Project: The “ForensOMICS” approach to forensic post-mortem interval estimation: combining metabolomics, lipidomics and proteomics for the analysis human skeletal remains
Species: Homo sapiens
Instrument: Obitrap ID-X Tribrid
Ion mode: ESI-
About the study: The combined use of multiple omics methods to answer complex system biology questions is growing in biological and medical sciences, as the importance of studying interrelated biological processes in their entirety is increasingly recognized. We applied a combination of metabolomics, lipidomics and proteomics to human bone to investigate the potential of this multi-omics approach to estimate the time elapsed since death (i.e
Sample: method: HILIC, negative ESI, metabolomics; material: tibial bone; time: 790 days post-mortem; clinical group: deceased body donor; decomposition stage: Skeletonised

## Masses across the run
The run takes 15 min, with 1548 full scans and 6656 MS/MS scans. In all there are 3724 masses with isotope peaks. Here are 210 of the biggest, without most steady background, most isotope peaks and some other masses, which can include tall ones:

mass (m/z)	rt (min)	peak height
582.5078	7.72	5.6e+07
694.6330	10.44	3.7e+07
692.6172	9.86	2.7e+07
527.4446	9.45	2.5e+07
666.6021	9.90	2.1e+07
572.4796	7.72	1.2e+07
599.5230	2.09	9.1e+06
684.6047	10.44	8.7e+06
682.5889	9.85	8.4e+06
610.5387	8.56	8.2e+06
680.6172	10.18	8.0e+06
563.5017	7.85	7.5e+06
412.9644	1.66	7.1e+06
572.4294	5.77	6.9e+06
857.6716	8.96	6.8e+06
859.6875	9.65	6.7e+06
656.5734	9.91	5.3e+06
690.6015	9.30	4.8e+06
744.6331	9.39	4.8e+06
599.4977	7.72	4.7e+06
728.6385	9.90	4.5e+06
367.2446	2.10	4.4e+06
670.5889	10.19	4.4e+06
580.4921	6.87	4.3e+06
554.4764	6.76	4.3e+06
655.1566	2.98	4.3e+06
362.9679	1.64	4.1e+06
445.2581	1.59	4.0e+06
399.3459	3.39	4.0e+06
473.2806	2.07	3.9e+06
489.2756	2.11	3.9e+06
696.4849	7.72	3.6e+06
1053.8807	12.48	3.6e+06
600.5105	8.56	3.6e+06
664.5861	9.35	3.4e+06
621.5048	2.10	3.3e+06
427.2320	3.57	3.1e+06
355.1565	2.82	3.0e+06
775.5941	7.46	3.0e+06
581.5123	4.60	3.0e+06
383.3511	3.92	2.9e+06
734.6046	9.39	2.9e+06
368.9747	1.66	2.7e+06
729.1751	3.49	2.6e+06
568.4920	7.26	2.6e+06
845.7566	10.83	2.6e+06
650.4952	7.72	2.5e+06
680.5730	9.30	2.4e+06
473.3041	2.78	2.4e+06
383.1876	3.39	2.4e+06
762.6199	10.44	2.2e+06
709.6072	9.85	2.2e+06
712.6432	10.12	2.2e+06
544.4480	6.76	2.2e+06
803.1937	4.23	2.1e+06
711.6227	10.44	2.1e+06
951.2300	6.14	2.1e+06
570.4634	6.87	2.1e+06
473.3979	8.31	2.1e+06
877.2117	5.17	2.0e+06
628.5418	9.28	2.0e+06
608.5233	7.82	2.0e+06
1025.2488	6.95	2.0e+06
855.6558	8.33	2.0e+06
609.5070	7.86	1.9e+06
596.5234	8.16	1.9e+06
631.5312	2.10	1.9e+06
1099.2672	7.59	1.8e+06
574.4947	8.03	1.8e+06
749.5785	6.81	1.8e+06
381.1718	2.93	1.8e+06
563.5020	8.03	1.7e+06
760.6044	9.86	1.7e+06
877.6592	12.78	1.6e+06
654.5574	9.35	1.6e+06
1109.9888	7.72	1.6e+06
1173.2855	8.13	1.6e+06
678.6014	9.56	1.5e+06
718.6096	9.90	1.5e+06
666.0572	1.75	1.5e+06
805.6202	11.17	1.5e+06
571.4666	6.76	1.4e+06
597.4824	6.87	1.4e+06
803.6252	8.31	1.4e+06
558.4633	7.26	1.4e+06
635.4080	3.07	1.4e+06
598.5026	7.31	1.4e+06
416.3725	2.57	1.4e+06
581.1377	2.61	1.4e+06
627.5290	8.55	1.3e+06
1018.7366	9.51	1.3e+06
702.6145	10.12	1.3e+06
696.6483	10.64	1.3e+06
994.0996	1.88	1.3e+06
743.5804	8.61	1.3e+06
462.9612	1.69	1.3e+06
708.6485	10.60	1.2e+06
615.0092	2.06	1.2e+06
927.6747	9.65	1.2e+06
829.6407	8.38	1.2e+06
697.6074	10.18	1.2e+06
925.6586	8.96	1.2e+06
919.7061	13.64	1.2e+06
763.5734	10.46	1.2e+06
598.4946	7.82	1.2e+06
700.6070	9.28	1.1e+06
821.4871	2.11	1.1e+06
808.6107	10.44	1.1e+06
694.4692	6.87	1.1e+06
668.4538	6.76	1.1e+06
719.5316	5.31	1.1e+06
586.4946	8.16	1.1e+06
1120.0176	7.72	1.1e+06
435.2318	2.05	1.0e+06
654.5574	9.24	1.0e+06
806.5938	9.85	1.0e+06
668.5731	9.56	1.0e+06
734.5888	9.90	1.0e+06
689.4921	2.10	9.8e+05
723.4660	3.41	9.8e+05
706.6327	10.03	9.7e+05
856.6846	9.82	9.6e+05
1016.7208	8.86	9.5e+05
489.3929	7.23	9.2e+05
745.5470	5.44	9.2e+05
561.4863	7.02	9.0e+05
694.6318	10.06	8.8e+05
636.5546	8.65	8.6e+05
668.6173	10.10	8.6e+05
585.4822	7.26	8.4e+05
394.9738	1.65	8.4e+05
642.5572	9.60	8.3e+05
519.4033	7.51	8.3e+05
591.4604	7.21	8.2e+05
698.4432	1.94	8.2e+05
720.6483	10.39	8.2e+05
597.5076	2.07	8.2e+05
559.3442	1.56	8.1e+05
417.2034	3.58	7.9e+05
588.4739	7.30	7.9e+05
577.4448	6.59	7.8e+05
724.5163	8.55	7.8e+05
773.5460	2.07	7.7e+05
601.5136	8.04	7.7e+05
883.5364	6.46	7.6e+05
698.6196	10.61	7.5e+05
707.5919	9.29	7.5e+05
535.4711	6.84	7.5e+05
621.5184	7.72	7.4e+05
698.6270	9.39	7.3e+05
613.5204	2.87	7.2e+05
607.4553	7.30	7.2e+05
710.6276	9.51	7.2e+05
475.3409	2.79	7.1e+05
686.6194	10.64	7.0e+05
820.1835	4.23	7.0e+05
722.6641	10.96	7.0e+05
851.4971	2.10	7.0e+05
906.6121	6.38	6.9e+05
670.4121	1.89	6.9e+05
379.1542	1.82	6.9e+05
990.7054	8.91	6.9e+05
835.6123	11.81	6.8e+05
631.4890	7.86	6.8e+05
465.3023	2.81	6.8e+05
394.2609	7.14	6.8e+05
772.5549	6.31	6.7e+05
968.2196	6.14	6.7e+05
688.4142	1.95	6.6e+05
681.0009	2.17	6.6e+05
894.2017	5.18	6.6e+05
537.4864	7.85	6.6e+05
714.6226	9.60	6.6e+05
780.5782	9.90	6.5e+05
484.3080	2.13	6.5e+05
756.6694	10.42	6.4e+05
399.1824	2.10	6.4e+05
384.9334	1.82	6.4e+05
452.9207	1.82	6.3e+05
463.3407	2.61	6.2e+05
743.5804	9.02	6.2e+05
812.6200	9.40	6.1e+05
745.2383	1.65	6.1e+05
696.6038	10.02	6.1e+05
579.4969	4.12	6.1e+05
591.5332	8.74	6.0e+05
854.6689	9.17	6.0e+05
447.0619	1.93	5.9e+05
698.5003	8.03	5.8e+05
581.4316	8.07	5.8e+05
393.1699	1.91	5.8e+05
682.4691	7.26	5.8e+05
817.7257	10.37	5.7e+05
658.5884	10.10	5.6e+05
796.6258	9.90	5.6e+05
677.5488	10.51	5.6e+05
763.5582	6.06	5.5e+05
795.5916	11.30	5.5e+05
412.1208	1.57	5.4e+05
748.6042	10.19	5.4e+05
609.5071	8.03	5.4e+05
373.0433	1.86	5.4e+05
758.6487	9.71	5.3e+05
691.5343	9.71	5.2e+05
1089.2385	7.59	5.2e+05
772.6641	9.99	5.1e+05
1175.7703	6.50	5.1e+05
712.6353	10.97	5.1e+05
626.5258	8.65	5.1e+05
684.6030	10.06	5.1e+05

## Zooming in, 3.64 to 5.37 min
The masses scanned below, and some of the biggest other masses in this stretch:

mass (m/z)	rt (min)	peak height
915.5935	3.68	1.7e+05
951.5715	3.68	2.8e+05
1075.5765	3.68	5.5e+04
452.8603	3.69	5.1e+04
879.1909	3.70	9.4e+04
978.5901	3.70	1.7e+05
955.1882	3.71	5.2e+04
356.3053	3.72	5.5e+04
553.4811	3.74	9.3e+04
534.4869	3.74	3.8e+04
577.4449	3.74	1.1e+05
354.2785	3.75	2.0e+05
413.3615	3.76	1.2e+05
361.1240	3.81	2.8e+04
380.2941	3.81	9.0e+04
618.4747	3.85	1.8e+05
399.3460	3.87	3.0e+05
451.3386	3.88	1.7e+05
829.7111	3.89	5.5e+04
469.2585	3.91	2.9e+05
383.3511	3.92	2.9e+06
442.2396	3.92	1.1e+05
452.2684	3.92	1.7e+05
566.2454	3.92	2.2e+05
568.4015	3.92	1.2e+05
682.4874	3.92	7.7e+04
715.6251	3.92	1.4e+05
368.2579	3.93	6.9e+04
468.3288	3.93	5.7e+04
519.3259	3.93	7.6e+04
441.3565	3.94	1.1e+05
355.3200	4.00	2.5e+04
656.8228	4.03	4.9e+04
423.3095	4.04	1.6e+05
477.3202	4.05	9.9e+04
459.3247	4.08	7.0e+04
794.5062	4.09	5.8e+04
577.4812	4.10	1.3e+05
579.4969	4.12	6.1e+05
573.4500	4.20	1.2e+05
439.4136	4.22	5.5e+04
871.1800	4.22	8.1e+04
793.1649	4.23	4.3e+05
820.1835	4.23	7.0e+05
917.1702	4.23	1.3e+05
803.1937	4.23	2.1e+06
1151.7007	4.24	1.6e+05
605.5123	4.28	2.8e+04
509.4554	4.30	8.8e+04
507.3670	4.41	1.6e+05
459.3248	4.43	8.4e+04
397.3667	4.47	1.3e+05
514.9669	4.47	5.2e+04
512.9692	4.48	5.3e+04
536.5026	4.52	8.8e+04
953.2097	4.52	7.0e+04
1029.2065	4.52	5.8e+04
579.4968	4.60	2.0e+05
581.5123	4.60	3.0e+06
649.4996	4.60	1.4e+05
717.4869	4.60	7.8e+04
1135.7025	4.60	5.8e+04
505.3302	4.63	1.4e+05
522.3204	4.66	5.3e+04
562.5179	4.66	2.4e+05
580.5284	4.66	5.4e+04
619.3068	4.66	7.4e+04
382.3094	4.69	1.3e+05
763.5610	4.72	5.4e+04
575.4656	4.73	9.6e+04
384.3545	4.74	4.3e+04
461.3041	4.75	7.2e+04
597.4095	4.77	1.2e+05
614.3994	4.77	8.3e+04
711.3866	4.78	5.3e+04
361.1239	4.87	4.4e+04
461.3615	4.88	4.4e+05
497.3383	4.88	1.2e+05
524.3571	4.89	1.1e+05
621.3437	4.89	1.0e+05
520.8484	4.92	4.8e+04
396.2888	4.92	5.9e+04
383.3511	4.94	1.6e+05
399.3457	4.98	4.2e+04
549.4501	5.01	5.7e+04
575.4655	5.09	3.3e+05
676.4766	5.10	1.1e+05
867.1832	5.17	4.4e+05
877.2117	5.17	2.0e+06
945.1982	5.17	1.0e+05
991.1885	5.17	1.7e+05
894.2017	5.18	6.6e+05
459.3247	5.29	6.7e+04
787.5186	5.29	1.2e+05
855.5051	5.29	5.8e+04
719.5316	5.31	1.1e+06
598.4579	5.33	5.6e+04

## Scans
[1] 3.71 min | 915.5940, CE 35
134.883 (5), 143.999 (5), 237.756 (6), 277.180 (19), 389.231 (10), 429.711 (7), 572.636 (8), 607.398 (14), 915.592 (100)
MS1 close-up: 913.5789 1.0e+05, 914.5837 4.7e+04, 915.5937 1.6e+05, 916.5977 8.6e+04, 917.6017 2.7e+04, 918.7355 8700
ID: Tentatively CC(C)(C)c1cc(CCC(=O)OCC(CO)(COC(=O)CCc2cc(C(C)(C)C)c(O)c(C(C)(C)C)c2)COC(=O)CCc2cc(C(C)(C)C)c(O)c(C(C)(C)C)c2)cc(C(C)(C)C)c1O (C56H84O10, [M-H]-). Another ion of the same compound would help confirm this. Confidence 0.59.
Fragment ions:
- m/z 915.592 C56H83O10- (precursor)
- m/z 607.398 C38H55O6-
- m/z 389.231 C23H33O5-
- m/z 277.180 C17H25O3-

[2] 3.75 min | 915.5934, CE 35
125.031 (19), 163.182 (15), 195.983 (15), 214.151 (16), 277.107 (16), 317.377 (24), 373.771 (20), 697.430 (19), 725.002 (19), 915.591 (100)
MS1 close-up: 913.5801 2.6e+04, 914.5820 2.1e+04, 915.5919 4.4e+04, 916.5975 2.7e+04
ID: Tentative composition C56H83O10-. Another ion of the same compound would help confirm this. Some main peaks are unassigned, so the spectrum may be mixed.

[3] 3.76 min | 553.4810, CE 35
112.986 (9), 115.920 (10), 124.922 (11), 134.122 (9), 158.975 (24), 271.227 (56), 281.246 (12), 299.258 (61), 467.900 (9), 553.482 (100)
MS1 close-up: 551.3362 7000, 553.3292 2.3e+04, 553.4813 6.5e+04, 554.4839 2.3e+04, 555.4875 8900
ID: Likely formula C34H66O5 ([M-H]-, ion C34H65O5-). Confidence 0.94. Likely class: Fatty Acyls.
Possible structures for C34H66O5 [M-H]- (probability):
- 11-(11-hydroxyhexadecanoyloxy)octadecanoic acid, CCCCCCCC(CCCCCCCCCC(=O)O)OC(=O)CCCCCCCCCC(O)CCCCC (15%)
- 16-(18-hydroxyoctadecanoyloxy)hexadecanoic acid, O=C(O)CCCCCCCCCCCCCCCOC(=O)CCCCCCCCCCCCCCCCCO (9%)
- CCCCCCCCCCCCCCCCC(OC(=O)CCCCCCCCCCCCCCCO)C(=O)O (in silico) (3%)
- something else (73%)
Fragment ions:
- m/z 553.482 C34H65O5- (precursor)
- m/z 299.258 C18H35O3-
- m/z 281.246 C18H33O2-
- m/z 271.227 C16H31O3-

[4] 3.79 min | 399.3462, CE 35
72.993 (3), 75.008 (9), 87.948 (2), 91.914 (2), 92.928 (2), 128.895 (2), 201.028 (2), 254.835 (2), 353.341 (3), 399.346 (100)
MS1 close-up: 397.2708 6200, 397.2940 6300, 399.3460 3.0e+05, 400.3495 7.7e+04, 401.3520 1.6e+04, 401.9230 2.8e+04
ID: Tentative composition C24H47O4-. Confidence 0.59.
Fragment ions:
- m/z 399.346 C24H47O4- (precursor)
- m/z 353.341 C23H45O2- loss of CH2O2
- m/z 75.008 C2H3O3-
- m/z 72.993 C2HO3-

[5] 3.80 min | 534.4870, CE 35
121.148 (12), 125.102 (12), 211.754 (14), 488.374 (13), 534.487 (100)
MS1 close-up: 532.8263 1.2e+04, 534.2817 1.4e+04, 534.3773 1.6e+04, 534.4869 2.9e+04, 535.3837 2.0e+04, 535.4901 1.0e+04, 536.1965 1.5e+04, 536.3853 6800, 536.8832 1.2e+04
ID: Tentative composition C34H64NO3-. This scan alone may not settle the call. The spectrum may be mixed.

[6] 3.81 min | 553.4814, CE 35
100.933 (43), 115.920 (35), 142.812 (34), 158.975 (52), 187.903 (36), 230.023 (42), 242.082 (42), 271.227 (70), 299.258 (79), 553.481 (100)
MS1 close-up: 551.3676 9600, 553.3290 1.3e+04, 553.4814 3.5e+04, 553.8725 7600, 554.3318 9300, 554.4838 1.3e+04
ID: Tentative composition C34H65O5-. Some main peaks are unassigned, so the spectrum may be mixed.

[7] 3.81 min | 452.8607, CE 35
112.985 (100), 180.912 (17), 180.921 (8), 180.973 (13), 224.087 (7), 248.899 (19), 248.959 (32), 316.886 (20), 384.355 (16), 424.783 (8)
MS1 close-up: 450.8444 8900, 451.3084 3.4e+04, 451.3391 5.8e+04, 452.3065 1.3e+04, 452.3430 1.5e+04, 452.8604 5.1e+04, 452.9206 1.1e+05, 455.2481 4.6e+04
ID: Likely inorganic or metal-containing ion. Confidence 0.80. The spectrum may be mixed.

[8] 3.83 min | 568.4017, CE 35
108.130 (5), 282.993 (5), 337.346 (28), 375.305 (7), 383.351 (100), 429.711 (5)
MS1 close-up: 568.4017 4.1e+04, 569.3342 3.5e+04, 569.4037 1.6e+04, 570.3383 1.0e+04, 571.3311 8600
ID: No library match. Formula candidates: C28H59NO8P-, score 0.19.

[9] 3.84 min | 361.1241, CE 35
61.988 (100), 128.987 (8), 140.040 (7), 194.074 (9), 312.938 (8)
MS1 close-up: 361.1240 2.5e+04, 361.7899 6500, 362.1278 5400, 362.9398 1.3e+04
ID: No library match. Formula candidates: C18H21N2O4S-, score 0.10.

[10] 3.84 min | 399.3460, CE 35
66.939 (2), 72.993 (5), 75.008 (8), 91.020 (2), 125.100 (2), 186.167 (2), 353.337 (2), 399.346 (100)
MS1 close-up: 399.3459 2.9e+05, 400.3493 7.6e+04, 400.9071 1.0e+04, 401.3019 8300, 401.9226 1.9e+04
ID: The ion is C24H47O4-. Confidence 0.96. Likely class: Fatty Acyls. This scan alone may not settle the call.
Fragment ions:
- m/z 399.346 C24H47O4- (precursor)
- m/z 75.008 C2H3O3-
- m/z 72.993 C2HO3-

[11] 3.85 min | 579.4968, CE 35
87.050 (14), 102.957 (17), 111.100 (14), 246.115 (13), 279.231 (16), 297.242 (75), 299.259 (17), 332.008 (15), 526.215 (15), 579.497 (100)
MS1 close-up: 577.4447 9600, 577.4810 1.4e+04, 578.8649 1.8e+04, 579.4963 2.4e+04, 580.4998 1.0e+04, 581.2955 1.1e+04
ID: Tentative composition C36H67O5-.

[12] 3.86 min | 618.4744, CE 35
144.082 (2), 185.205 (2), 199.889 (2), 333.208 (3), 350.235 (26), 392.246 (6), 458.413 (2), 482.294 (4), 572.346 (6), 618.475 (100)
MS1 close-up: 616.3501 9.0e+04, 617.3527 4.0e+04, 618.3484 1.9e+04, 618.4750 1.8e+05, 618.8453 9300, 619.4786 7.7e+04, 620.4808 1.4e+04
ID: The ion is C34H68NO6S-. Confidence 0.99. Likely class: Fatty Acyls.
Fragment ions:
- m/z 618.475 C34H68NO6S- (precursor)
- m/z 392.246 C19H38NO5S-
- m/z 350.235 C17H36NO4S-
- m/z 144.082 C10H10N-

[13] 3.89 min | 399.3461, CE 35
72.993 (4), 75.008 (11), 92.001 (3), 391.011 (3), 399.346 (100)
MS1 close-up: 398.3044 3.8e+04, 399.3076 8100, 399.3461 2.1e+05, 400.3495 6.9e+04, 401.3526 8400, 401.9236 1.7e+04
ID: The ion is C24H47O4-. This scan alone may not settle the call. Confidence 0.94.
Fragment ions:
- m/z 399.346 C24H47O4- (precursor)
- m/z 75.008 C2H3O3-
- m/z 72.993 C2HO3-

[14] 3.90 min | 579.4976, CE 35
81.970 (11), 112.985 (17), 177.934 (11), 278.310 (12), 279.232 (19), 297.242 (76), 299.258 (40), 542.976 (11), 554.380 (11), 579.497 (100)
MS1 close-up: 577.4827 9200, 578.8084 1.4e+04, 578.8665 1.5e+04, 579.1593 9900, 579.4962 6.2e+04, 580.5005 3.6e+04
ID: Tentative composition C36H67O5-.

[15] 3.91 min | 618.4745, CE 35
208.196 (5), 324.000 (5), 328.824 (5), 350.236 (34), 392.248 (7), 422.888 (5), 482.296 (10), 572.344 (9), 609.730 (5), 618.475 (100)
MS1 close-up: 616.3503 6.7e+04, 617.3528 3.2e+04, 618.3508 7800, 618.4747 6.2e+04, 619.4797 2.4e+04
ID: Tentative composition C34H68NO6S-. This scan alone may not settle the call.

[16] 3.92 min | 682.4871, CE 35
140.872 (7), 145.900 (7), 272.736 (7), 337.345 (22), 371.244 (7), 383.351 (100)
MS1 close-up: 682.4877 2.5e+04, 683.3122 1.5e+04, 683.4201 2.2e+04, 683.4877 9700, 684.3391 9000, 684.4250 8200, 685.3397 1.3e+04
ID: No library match. Formula candidates: C38H68NO9-, score 0.48.

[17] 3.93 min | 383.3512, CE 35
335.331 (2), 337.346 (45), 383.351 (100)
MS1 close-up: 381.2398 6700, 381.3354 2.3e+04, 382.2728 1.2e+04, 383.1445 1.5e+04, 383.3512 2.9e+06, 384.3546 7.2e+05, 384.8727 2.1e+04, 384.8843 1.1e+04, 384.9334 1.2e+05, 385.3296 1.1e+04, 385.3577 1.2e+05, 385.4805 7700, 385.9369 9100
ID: The ion is C24H47O3-. Confidence 1.00. Likely class: Fatty Acyls.
Fragment ions:
- m/z 383.351 C24H47O3- (precursor)
- m/z 337.346 C23H45O- loss of CH2O2
- m/z 335.331 C23H43O- loss of CH4O2

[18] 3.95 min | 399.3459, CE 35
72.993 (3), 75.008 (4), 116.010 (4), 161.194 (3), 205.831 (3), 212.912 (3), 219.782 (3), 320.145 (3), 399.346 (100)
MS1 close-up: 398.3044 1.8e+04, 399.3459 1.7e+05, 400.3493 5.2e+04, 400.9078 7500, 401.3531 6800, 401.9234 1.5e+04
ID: The ion is C24H47O4-. This scan alone may not settle the call.

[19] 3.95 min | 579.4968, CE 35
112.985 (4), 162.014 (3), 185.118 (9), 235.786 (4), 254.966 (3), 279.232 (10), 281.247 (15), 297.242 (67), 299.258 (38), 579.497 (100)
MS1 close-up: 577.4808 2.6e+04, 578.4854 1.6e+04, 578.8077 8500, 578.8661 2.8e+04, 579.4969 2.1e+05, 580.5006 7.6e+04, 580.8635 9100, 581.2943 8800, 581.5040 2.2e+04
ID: Tentative composition C36H67O5-. Confidence 0.81. Likely class: Fatty Acyls.
Fragment ions:
- m/z 579.497 C36H67O5- (precursor)
- m/z 299.258 C18H35O3-
- m/z 297.242 C18H33O3-
- m/z 281.247 C18H33O2-
- m/z 279.232 C18H31O2-
- m/z 185.118 C10H17O3-

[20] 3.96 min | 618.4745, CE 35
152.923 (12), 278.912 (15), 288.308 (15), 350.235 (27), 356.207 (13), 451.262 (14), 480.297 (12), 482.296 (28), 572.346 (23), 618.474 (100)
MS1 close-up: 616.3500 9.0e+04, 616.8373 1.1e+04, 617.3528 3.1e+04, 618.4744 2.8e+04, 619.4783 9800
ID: Tentative composition C34H68NO6S-. This scan alone may not settle the call.

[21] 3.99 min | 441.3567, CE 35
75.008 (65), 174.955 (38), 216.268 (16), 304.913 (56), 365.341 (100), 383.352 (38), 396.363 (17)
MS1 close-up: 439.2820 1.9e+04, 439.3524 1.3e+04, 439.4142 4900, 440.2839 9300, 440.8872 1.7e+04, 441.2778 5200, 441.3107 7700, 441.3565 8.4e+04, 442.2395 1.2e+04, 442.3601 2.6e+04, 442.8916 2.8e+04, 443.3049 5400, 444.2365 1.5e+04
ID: Tentative composition C26H49O5-. Confidence 0.69.
Fragment ions:
- m/z 383.352 C24H47O3- loss of C2H2O2
- m/z 365.341 C24H45O2- loss of C2H4O3
- m/z 75.008 C2H3O3-

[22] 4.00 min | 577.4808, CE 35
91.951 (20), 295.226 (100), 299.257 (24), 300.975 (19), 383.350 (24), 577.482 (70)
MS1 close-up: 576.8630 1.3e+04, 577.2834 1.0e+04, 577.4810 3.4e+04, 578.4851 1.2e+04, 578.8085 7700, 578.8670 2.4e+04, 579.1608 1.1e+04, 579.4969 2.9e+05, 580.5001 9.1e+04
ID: Likely formula C36H66O5 ([M-H]-, ion C36H65O5-). This scan alone may not settle the call. Confidence 0.75.
Fragment ions:
- m/z 577.482 C36H65O5- (precursor)
- m/z 383.350 C24H47O3-
- m/z 299.257 C18H35O3-
- m/z 295.226 C18H31O3-

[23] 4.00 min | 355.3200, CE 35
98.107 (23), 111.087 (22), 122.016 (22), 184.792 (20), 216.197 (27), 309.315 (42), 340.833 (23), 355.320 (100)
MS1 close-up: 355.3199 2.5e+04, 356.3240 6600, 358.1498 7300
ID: Tentative composition C22H43O3-. This scan alone may not settle the call.

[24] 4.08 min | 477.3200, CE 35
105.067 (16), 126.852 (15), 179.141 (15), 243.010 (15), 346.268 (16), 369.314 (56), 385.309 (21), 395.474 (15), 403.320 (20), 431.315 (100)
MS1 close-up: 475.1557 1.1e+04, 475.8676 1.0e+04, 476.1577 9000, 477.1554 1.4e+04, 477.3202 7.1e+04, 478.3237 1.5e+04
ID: The ion is C28H45O6-. Confidence 0.99.
Fragment ions:
- m/z 431.315 C27H43O4- loss of CH2O2
- m/z 403.320 C26H43O3- loss of C2H2O3
- m/z 385.309 C26H41O2- loss of C2H4O4
- m/z 369.314 C26H41O-

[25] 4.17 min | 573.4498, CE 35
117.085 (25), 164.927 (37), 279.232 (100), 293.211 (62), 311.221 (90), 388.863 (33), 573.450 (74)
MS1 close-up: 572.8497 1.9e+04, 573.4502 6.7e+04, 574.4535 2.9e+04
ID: The ion is C36H61O5-. Confidence 1.00. Likely class: Fatty Acyls.
Fragment ions:
- m/z 573.450 C36H61O5- (precursor)
- m/z 311.221 C18H31O4-
- m/z 293.211 C18H29O3-
- m/z 279.232 C18H31O2-

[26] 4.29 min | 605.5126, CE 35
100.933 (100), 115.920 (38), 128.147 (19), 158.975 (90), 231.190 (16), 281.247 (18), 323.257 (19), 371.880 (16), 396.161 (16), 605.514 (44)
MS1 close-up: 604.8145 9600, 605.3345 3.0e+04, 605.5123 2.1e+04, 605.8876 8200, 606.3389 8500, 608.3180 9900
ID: Likely inorganic or metal-containing ion. Confidence 0.65. The spectrum may be mixed.

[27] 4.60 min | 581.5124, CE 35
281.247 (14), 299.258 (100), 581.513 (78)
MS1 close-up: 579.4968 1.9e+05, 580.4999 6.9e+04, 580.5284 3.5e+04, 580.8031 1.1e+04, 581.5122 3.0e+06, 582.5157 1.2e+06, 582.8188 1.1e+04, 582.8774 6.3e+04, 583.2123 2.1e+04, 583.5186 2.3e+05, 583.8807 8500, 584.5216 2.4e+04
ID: Likely formula C36H70O5 ([M-H]-, ion C36H69O5-). Confidence 0.97. Likely class: Fatty Acyls.
Possible structures for C36H70O5 [M-H]- (probability):
- 12-(12-hydroxyoctadecanoyloxy)octadecanoic acid, CCCCCCC(O)CCCCCCCCCCC(=O)OC(CCCCCC)CCCCCCCCCCC(=O)O (7%)
- 12-(7-hydroxyoctadecanoyloxy)octadecanoic acid, CCCCCCCCCCCC(O)CCCCCC(=O)OC(CCCCCC)CCCCCCCCCCC(=O)O (4%)
- something else (89%)
Fragment ions:
- m/z 581.513 C36H69O5- (precursor)
- m/z 299.258 C18H35O3-
- m/z 281.247 C18H33O2-

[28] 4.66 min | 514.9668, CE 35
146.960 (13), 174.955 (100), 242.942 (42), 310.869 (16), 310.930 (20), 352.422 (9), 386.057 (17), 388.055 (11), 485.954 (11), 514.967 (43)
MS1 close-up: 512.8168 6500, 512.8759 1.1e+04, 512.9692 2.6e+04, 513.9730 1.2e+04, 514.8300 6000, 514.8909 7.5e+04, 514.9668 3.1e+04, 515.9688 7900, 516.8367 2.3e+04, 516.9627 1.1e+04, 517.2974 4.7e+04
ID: Likely inorganic or metal-containing ion. Confidence 0.80. The spectrum may be mixed.

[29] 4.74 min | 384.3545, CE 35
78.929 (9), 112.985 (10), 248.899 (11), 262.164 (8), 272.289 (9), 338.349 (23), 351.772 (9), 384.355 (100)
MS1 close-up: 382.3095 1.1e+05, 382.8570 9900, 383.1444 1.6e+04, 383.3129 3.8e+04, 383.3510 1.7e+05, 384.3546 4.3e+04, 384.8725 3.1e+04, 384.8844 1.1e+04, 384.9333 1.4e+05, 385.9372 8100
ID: The ion is C24H47O3-. What was isolated is the M+1 isotope of that ion. The spectrum may be mixed.

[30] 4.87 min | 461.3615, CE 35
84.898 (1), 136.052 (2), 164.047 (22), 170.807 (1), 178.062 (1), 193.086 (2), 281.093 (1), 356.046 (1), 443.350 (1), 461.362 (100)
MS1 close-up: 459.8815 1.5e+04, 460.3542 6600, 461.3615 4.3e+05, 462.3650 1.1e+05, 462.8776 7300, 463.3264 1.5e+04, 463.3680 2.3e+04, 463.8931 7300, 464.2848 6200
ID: Likely formula C29H50O4 ([M-H]-, ion C29H49O4-). Confidence 0.94.
Possible structures for C29H50O4 [M-H]- (probability):
- CC1=C(C)C(=O)C2(CCC(C)(O)CCCC(C)CCCC(C)CCCC(C)C)OC2(C)C1=O (8%)
- CC(=O)C12OC(C)(CCCC(C)CCCC(C)CCCC(C)C)CCC1(O)C(=O)C(C)=C2C (8%)
- CC1=C(C)C2(OO)OC(C)(CCCC(C)CCCC(C)CCCC(C)C)CCC2=C(C)C1=O (4%)
- CC1=C(C)C(=O)C2(C)OC(C)(CCCC(C)CCCC(C)CCCC(C)C)CCC2(O)C1=O (4%)
- Alpha-Tocospiro A, CC(=O)C1(O)C(C)=C(C)C(=O)C12CCC(C)(CCCC(C)CCCC(C)CCCC(C)C)O2 (3%)
- something else (73%)
Fragment ions:
- m/z 461.362 C29H49O4- (precursor)
- m/z 443.350 C29H47O3- loss of H2O
- m/z 193.086 C11H13O3-

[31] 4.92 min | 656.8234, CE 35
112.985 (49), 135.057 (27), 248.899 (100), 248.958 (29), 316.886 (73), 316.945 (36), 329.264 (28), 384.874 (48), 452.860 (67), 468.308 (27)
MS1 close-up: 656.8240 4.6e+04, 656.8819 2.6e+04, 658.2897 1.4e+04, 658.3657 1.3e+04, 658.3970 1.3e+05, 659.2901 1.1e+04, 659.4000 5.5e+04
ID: Likely inorganic or metal-containing ion. Confidence 0.80.

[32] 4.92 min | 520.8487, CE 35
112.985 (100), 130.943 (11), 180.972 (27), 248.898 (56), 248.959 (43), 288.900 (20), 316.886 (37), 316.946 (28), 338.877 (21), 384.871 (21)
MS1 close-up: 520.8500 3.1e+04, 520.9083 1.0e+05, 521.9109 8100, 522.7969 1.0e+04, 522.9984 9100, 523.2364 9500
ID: Likely inorganic or metal-containing ion. Confidence 0.80. The spectrum may be mixed.

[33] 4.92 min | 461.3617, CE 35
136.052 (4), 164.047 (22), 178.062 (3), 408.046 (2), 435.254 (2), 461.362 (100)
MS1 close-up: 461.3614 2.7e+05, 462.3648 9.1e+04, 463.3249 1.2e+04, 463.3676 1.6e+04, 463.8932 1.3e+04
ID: Tentative composition C29H49O4-. This scan alone may not settle the call. Confidence 0.69.

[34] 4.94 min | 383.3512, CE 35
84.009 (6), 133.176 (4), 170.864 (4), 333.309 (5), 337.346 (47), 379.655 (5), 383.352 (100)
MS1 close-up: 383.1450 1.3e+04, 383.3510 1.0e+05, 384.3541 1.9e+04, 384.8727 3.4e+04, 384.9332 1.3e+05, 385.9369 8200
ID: Tentative composition C24H47O3-. Confidence 0.66.
Fragment ions:
- m/z 383.352 C24H47O3- (precursor)
- m/z 337.346 C23H45O- loss of CH2O2

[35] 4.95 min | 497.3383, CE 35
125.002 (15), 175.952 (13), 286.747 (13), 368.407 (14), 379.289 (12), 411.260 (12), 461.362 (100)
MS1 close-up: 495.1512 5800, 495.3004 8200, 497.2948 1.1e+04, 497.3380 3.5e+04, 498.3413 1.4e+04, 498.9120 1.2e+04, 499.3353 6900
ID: Appears at about the same time as scan 30, and together they fit one molecule, C29H50O4, as [M-H]- there and [M+Cl]- here. So this ion is probably C29H50ClO4-.
Fragment ions:
- m/z 461.362 C29H49O4- loss of HCl
- m/z 125.002 C3H6ClO3-

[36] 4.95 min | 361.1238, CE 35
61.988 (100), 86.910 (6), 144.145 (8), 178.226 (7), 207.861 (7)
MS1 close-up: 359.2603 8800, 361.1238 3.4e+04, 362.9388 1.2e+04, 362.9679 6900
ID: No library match. Formula candidates: C14H21N2O9-, score 0.11.

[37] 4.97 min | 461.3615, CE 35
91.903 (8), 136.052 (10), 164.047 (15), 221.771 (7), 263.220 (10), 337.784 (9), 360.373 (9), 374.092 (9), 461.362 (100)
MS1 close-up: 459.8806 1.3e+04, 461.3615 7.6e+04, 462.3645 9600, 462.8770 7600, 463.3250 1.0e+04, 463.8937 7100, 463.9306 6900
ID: Tentative composition C29H49O4-. This scan alone may not settle the call. Confidence 0.69.
Fragment ions:
- m/z 461.362 C29H49O4- (precursor)
- m/z 263.220 C14H31O4-

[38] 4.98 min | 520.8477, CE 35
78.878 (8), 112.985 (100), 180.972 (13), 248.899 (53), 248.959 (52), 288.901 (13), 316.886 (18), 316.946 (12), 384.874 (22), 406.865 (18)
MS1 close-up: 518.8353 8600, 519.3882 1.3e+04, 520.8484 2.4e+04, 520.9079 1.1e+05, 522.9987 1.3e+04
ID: Likely inorganic or metal-containing ion. Confidence 0.80. The spectrum may be mixed.

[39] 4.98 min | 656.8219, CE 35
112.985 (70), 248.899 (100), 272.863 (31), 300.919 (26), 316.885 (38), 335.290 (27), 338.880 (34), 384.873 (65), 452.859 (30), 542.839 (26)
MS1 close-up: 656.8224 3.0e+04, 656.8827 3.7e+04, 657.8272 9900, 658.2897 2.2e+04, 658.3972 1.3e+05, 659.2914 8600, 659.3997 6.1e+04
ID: Likely inorganic or metal-containing ion. Confidence 0.65. The spectrum may be mixed.

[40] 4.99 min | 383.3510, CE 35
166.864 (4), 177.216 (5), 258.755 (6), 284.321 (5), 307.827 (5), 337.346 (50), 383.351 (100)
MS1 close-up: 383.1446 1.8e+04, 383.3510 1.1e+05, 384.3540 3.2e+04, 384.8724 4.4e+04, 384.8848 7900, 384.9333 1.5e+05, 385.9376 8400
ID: Tentative composition C24H47O3-. Confidence 0.65.
Fragment ions:
- m/z 383.351 C24H47O3- (precursor)
- m/z 337.346 C23H45O- loss of CH2O2

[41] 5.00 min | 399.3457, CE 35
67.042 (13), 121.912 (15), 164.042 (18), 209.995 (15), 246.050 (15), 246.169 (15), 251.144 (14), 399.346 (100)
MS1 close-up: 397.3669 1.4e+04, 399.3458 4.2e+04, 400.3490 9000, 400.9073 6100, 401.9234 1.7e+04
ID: Tentative composition C24H47O4-. This scan alone may not settle the call.

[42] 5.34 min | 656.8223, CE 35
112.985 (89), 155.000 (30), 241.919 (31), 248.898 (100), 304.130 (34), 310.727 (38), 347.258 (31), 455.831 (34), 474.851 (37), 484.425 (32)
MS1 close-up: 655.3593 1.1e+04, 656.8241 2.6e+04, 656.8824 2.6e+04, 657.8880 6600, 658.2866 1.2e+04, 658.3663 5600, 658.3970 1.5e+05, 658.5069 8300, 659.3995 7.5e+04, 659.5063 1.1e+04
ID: Likely inorganic or metal-containing ion. This scan alone may not settle the call. Confidence 0.78. The spectrum may be mixed.

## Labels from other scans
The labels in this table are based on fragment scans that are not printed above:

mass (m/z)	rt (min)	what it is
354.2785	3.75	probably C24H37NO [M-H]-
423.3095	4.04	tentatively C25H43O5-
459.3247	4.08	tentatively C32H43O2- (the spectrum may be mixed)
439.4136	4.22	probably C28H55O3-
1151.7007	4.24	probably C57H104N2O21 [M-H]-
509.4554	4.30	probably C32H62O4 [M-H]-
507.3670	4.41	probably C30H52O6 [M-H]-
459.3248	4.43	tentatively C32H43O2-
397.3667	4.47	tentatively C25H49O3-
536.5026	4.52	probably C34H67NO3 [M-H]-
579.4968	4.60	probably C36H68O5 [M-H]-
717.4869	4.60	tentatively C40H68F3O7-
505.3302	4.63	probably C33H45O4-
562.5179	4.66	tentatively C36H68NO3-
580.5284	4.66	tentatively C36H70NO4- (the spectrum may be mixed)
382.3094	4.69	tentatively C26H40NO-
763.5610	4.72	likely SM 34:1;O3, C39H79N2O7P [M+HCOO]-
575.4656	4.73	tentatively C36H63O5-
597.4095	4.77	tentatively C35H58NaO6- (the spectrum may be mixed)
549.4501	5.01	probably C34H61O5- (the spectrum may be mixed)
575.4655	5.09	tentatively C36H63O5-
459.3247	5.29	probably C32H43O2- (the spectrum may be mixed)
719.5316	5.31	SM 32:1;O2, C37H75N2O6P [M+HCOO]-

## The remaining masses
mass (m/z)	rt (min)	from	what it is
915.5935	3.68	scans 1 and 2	tentatively CC(C)(C)c1cc(CCC(=O)OCC(CO)(COC(=O)CCc2cc(C(C)(C)C)c(O)c(C(C)(C)C)c2)COC(=O)CCc2cc(C(C)(C)C)c(O)c(C(C)(C)C)c2)cc(C(C)(C)C)c1O, C56H84O10 [M-H]-, usually a lab contaminant
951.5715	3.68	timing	probably [M+Cl]- of the molecule that gives 915.5935 (C56H84O10), usually a lab contaminant
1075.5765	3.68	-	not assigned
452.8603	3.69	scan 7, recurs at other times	probably an inorganic or metal-containing ion (perhaps background, or a peak's tail)
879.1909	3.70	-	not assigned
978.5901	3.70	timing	probably [M+NO3]- of the molecule that gives 915.5935 (C56H84O10), usually a lab contaminant
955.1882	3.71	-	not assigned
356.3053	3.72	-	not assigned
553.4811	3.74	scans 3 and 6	probably C34H66O5 [M-H]-
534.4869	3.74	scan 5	tentatively C34H64NO3- (the spectrum may be mixed)
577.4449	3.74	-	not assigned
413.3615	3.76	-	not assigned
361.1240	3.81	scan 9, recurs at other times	not assigned (perhaps background, or a peak's tail)
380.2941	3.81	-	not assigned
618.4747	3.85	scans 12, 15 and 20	C34H68NO6S-
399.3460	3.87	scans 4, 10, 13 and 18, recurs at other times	tentatively C24H47O4- (perhaps background, or a peak's tail)
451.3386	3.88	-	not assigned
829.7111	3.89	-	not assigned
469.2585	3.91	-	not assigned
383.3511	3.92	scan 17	C24H47O3-
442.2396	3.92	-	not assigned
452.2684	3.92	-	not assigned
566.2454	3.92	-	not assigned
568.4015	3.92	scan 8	not assigned
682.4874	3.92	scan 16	not assigned
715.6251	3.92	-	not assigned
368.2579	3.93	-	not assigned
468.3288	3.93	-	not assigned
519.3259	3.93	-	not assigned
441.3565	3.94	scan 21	tentatively C26H49O5-
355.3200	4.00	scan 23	tentatively C22H43O3-
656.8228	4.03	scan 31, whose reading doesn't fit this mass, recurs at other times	not assigned (perhaps background, or a peak's tail)
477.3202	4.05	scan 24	C28H45O6-
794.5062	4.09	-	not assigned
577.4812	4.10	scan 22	probably C36H66O5 [M-H]-
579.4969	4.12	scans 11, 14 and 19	tentatively C36H67O5-
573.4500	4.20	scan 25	C36H61O5-
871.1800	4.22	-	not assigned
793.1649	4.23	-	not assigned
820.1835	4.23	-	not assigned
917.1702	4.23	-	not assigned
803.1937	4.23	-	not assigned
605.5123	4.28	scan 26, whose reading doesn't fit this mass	not assigned
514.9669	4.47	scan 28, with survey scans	probably an isotope peak of 512.9692
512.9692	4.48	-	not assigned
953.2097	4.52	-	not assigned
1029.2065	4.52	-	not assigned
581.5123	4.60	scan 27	probably C36H70O5 [M-H]-
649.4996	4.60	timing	probably [M-H+HCOONa]- of the molecule that gives 581.5123 (C36H70O5)
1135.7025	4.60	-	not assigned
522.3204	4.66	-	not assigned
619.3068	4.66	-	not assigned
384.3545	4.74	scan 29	perhaps an isotope peak of C24H47O3-
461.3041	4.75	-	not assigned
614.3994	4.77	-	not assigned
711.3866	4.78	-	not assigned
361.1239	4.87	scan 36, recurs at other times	not assigned (perhaps background, or a peak's tail)
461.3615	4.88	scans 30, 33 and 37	probably C29H50O4 [M-H]-
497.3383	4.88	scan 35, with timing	probably [M+Cl]- of the molecule that gives 461.3615 (C29H50O4)
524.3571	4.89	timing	probably [M+NO3]- of the molecule that gives 461.3615 (C29H50O4)
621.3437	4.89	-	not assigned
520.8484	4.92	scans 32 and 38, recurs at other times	probably an inorganic or metal-containing ion (perhaps background, or a peak's tail)
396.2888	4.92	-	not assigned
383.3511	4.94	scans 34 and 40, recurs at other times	tentatively C24H47O3- (perhaps background, or a peak's tail)
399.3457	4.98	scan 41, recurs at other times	tentatively C24H47O4- (perhaps background, or a peak's tail)
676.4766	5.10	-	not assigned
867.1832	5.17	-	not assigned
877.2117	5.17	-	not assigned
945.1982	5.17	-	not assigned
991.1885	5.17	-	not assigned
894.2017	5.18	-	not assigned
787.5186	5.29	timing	probably [M+HCOO+HCOONa]- of the molecule that gives 719.5316 (SM 32:1;O2)
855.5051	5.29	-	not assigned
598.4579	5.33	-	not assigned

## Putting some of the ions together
- At 3.68 min, 3 masses probably come from one molecule, tentatively CC(C)(C)c1cc(CCC(=O)OCC(CO)(COC(=O)CCc2cc(C(C)(C)C)c(O)c(C(C)(C)C)c2)COC(=O)CCc2cc(C(C)(C)C)c(O)c(C(C)(C)C)c2)cc(C(C)(C)C)c1O (C56H84O10), usually a lab contaminant: 915.5935 [M-H]-, 951.5715 [M+Cl]- and 978.5901 [M+NO3]-.
- At 4.60 min, 2 masses probably come from one molecule, C36H70O5: 581.5123 [M-H]- and 649.4996 [M-H+HCOONa]-.
- At 4.88 min, 3 masses probably come from one molecule, C29H50O4: 461.3615 [M-H]-, 497.3383 [M+Cl]- and 524.3571 [M+NO3]-.
- At 5.31 min, 2 masses probably come from one molecule, SM 32:1;O2 (C37H75N2O6P): 719.5316 [M+HCOO]- and 787.5186 [M+HCOO+HCOONa]-.